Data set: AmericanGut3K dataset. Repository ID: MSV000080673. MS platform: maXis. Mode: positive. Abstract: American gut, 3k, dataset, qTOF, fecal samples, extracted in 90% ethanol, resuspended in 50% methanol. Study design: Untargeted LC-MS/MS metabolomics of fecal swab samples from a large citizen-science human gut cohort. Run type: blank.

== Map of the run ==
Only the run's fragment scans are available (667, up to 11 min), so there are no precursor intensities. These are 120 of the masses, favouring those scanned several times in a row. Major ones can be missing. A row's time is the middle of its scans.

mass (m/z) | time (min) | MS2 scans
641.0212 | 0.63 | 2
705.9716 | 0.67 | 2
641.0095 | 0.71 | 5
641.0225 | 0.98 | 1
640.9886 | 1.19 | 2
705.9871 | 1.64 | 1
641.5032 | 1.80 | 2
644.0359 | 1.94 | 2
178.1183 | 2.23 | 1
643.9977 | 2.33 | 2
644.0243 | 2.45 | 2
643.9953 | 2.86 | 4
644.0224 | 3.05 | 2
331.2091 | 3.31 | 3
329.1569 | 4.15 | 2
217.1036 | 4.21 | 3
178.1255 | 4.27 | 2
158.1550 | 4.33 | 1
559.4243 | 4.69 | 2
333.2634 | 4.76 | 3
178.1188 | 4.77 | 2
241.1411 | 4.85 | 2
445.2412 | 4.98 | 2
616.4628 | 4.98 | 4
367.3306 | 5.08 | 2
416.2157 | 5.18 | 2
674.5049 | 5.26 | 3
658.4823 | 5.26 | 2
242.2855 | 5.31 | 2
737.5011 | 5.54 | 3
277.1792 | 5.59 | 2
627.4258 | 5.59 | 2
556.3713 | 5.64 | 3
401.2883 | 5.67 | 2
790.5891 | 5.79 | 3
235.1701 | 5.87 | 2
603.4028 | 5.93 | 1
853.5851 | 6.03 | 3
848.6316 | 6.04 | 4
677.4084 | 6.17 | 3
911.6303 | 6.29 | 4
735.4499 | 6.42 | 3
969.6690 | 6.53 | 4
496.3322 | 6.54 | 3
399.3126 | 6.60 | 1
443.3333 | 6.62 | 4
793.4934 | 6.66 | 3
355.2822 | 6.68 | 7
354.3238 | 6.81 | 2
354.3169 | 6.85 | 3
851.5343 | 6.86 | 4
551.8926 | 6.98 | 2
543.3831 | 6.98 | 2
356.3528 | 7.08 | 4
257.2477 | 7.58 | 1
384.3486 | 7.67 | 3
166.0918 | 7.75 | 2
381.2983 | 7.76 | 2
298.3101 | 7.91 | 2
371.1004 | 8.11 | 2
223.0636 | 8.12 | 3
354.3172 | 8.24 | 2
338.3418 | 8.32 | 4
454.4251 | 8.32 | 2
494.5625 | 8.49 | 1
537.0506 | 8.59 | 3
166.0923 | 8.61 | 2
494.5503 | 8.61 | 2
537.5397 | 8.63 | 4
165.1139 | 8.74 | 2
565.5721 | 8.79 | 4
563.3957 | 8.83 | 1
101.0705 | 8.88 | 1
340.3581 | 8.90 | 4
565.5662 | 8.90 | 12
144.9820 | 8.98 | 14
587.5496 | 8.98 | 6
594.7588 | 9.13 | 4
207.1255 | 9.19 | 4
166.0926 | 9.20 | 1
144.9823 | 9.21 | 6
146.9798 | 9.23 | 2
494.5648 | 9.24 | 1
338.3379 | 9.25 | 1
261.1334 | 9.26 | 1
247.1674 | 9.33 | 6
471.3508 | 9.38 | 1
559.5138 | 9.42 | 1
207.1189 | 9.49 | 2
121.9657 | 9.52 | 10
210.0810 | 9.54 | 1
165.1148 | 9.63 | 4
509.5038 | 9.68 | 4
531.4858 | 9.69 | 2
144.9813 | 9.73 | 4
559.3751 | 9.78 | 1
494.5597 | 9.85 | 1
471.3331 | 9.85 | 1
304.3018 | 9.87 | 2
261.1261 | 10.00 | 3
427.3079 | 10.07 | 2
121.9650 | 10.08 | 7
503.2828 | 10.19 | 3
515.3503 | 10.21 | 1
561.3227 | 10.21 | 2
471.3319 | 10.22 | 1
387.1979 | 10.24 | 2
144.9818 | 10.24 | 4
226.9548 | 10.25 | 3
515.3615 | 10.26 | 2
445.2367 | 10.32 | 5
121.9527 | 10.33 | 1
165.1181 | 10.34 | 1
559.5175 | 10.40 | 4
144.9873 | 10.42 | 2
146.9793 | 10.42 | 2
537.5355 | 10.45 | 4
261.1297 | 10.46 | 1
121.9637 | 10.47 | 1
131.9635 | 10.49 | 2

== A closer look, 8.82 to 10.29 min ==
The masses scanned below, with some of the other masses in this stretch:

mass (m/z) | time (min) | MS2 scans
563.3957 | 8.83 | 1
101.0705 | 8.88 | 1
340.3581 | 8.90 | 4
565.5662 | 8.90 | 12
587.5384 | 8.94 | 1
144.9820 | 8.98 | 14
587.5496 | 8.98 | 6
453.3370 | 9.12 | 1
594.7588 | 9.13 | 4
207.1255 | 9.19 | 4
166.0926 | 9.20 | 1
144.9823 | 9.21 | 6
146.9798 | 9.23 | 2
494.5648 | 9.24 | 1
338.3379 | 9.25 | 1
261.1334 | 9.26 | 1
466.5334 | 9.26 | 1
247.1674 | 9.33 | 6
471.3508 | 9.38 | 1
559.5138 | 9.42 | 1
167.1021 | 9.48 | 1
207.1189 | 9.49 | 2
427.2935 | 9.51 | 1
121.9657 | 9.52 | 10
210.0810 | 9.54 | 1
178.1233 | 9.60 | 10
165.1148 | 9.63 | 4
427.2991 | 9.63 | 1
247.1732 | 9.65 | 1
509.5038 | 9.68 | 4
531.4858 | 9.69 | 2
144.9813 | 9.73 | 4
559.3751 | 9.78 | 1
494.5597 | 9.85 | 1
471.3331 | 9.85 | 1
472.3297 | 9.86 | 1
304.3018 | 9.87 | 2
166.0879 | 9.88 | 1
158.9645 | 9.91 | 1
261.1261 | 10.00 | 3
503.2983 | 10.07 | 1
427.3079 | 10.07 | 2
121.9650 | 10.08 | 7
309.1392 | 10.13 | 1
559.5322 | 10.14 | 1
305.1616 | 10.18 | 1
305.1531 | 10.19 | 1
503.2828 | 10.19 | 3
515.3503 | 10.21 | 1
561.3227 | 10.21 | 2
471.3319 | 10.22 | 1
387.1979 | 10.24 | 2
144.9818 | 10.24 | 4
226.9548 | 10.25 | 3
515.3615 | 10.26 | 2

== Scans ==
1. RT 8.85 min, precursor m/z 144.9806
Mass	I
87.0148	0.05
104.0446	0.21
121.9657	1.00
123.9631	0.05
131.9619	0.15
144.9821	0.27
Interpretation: Best ion formula, uncertain: C2H7ClO3P+. This scan alone may not settle the call. Some main peaks are unassigned, so the spectrum may be mixed.

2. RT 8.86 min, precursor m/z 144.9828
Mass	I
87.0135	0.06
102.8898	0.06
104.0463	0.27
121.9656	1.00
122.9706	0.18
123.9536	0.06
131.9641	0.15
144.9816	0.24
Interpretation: Best ion formula, uncertain: C5H2N2NaS+. This scan alone may not settle the call. Some main peaks are unassigned, so the spectrum may be mixed.

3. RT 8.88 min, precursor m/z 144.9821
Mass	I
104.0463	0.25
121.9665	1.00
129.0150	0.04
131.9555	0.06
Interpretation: Best ion formula, uncertain: C2H7ClO3P+. This scan alone may not settle the call. Some main peaks are unassigned, so the spectrum may be mixed.

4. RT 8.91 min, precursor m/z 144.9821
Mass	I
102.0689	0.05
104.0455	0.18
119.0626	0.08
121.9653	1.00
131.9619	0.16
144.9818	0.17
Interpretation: Best ion formula, uncertain: C2H7ClO3P+. This scan alone may not settle the call. Some main peaks are unassigned, so the spectrum may be mixed.

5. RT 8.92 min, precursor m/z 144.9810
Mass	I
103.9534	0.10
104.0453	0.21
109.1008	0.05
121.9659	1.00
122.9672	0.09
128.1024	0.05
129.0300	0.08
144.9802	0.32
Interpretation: Best ion formula, uncertain: C2H7ClO3P+. This scan alone may not settle the call. Some main peaks are unassigned, so the spectrum may be mixed.

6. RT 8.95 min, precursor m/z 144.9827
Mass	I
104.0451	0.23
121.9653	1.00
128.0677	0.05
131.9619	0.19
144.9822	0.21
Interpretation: Best ion formula, uncertain: C5H2N2NaS+. This scan alone may not settle the call. Some main peaks are unassigned, so the spectrum may be mixed.

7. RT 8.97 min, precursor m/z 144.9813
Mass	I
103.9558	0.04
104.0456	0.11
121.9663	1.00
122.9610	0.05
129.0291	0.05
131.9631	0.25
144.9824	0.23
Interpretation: Ion formula C2H7ClO3P+; adduct and structure open. This scan alone may not settle the call. Some main peaks are unassigned, so the spectrum may be mixed.

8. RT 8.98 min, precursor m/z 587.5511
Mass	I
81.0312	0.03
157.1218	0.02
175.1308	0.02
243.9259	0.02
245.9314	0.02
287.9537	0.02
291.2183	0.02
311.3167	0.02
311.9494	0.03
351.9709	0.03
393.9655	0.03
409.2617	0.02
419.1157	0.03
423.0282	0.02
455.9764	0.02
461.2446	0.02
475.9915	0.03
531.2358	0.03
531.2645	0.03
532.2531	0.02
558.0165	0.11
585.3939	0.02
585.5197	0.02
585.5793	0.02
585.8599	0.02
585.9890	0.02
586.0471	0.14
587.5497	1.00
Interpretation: Best ion formula, uncertain: C36H72N2NaO2+. Another ion of the same compound would help confirm this.

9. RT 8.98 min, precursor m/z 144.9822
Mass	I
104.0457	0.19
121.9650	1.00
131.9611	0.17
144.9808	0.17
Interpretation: Ion formula C2H7ClO3P+; adduct and structure open. This scan alone may not settle the call. Some main peaks are unassigned, so the spectrum may be mixed.

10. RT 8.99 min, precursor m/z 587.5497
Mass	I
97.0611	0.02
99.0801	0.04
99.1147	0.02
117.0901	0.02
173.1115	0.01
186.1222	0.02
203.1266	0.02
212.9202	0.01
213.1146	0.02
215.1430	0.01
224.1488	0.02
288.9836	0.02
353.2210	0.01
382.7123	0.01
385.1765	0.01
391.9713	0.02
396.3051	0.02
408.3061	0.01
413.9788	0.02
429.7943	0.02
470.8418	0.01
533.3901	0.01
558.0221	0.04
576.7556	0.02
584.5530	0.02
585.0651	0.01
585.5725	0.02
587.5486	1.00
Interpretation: Best ion formula, uncertain: C36H72N2NaO2+. Another ion of the same compound would help confirm this.

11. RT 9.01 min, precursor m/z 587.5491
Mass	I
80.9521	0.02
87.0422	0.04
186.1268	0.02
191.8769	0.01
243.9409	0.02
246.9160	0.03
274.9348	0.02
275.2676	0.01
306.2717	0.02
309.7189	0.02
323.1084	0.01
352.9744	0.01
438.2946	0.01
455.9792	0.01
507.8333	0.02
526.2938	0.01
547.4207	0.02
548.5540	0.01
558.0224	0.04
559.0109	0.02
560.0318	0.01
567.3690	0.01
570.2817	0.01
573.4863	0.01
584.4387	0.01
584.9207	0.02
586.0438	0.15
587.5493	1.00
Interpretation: Ion formula C36H72N2NaO2+; adduct and structure open. Another ion of the same compound would help confirm this.

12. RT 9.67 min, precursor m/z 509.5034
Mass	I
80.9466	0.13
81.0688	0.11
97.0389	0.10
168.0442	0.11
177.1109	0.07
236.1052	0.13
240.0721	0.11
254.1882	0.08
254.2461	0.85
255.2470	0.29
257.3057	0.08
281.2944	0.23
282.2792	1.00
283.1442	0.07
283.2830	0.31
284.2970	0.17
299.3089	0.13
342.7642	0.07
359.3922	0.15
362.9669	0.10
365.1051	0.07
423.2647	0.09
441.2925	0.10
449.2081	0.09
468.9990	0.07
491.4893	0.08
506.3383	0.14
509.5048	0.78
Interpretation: Best ion formula, uncertain: C32H65N2O2+.
Fragment ions: 81.0688 C6H9+; 97.0389 C4H5N2O+; 254.2461 C16H32NO+; 281.2944 C18H37N2+; 282.2792 C18H36NO+; 491.4893 C32H63N2O+ (loss of H2O); 509.5048 precursor

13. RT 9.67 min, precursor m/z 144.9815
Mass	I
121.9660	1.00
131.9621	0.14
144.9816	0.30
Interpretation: Reads as inorganic or metal-containing ion.

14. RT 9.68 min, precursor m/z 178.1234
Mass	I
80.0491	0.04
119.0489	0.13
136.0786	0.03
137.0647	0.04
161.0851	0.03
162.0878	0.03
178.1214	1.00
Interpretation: Best ion formula, uncertain: C11H16NO+.
Ranked candidates for C11H15NO [M+H]+: 2,3,3-trimethyl-1,2-dihydroindol-6-ol, CC1Nc2cc(O)ccc2C1(C)C, p=0.14; not listed, p=0.86
Fragment ions: 80.0491 C5H6N+ (loss of C6H10O); 119.0489 C8H7O+ (loss of C3H9N); 178.1214 precursor

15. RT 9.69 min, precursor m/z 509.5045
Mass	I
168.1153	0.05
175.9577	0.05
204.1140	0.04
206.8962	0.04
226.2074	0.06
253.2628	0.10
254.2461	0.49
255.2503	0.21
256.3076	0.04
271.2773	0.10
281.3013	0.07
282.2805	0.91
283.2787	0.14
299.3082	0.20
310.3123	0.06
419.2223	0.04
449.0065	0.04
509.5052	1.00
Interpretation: Best ion formula, uncertain: C32H65N2O2+. This scan alone may not settle the call.

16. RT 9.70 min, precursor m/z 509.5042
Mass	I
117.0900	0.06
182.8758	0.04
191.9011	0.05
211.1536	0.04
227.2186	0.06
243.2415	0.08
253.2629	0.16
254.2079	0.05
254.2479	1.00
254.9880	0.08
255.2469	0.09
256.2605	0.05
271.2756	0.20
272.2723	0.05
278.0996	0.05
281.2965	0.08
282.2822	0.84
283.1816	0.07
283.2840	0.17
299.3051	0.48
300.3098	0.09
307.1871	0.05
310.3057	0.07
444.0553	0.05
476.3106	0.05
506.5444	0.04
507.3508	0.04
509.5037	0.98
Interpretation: Best ion formula, uncertain: C32H65N2O2+. This scan alone may not settle the call.
Fragment ions: 117.0900 C6H13O2+; 243.2415 C14H31N2O+; 253.2629 C16H33N2+; 254.2479 C16H32NO+; 299.3051 C18H39N2O+; 509.5037 precursor

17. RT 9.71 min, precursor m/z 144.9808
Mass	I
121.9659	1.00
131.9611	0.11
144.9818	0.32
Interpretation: Reads as inorganic or metal-containing ion.

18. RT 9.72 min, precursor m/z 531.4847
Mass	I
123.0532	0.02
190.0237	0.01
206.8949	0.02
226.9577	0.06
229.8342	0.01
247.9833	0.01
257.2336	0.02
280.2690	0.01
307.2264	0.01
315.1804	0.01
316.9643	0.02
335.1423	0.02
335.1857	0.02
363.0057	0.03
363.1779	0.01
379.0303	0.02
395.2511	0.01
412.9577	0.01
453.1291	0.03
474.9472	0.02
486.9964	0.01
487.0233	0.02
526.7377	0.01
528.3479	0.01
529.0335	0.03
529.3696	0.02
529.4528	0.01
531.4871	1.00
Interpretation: Best ion formula, uncertain: C32H64N2NaO2+. Another ion of the same compound would help confirm this.

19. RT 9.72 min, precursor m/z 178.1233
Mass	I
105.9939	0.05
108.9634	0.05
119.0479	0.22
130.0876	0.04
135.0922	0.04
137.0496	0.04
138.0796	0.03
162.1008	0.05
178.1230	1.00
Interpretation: Ion formula C11H16NO+; adduct and structure open. This scan alone may not settle the call.

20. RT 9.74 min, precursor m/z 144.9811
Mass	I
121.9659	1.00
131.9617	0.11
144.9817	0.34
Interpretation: Reads as inorganic or metal-containing ion.

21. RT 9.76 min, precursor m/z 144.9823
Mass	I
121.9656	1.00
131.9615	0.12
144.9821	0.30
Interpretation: Reads as inorganic or metal-containing ion.

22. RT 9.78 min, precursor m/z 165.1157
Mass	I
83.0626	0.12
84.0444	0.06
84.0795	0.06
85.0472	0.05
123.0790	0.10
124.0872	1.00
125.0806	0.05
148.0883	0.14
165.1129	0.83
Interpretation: Mass differences fit NH3 to 148.0883.

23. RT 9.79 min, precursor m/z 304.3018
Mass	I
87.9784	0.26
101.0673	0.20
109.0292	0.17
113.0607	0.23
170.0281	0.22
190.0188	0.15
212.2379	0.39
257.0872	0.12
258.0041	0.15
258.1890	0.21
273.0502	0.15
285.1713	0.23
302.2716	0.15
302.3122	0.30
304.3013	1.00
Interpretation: Best ion formula, uncertain: C21H38N+. This scan alone may not settle the call. Some main peaks are unassigned, so the spectrum may be mixed.

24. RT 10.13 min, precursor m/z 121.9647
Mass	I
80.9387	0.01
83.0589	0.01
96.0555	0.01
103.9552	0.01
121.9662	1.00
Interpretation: Reads as inorganic or metal-containing ion. This scan alone may not settle the call.

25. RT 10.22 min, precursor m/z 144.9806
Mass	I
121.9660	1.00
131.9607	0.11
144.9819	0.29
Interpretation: Reads as inorganic or metal-containing ion.

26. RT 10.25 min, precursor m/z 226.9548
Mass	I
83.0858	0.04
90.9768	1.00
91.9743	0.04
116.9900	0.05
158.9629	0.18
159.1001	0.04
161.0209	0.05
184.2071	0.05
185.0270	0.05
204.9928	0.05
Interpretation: Reads as inorganic or metal-containing ion. This scan alone may not settle the call.

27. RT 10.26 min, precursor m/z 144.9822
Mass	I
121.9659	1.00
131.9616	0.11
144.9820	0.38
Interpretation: Reads as inorganic or metal-containing ion.

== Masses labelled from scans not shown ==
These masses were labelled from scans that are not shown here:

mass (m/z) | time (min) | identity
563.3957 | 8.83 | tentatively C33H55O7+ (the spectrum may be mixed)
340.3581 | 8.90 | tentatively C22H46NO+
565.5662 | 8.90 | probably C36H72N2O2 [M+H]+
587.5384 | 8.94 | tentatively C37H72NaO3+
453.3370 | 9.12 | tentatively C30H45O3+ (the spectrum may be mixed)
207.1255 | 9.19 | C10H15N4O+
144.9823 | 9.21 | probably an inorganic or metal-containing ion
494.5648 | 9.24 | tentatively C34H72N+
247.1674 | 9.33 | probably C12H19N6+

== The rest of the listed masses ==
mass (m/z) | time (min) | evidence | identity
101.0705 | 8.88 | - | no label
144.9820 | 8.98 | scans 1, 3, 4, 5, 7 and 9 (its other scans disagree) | tentatively C2H7ClO3P+ (the spectrum may be mixed)
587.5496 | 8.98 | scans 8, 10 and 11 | tentatively C36H72N2NaO2+
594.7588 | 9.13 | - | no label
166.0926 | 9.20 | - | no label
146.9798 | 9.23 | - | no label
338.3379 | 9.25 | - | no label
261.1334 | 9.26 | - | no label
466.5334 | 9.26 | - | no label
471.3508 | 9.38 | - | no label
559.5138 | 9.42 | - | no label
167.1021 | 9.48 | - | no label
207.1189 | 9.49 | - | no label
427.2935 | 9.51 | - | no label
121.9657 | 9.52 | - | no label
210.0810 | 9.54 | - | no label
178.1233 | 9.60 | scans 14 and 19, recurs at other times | tentatively C11H16NO+ (perhaps background, or a peak's tail)
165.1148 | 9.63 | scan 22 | no label
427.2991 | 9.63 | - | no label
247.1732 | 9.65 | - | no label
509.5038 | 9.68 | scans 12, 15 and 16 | tentatively C32H65N2O2+
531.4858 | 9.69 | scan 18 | tentatively C32H64N2NaO2+
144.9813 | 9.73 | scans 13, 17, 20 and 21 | probably an inorganic or metal-containing ion
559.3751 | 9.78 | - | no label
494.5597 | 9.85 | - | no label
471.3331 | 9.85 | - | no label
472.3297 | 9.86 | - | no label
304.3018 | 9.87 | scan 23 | tentatively C21H38N+ (the spectrum may be mixed)
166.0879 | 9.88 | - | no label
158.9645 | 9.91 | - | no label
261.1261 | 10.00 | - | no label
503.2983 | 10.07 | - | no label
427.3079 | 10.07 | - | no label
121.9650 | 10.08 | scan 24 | probably an inorganic or metal-containing ion
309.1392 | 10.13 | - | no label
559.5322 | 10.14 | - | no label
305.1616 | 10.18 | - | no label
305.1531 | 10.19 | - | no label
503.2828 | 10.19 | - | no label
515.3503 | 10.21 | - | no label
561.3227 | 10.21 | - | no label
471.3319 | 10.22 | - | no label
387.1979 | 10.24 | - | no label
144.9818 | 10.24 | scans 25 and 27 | probably an inorganic or metal-containing ion
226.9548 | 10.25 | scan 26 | probably an inorganic or metal-containing ion
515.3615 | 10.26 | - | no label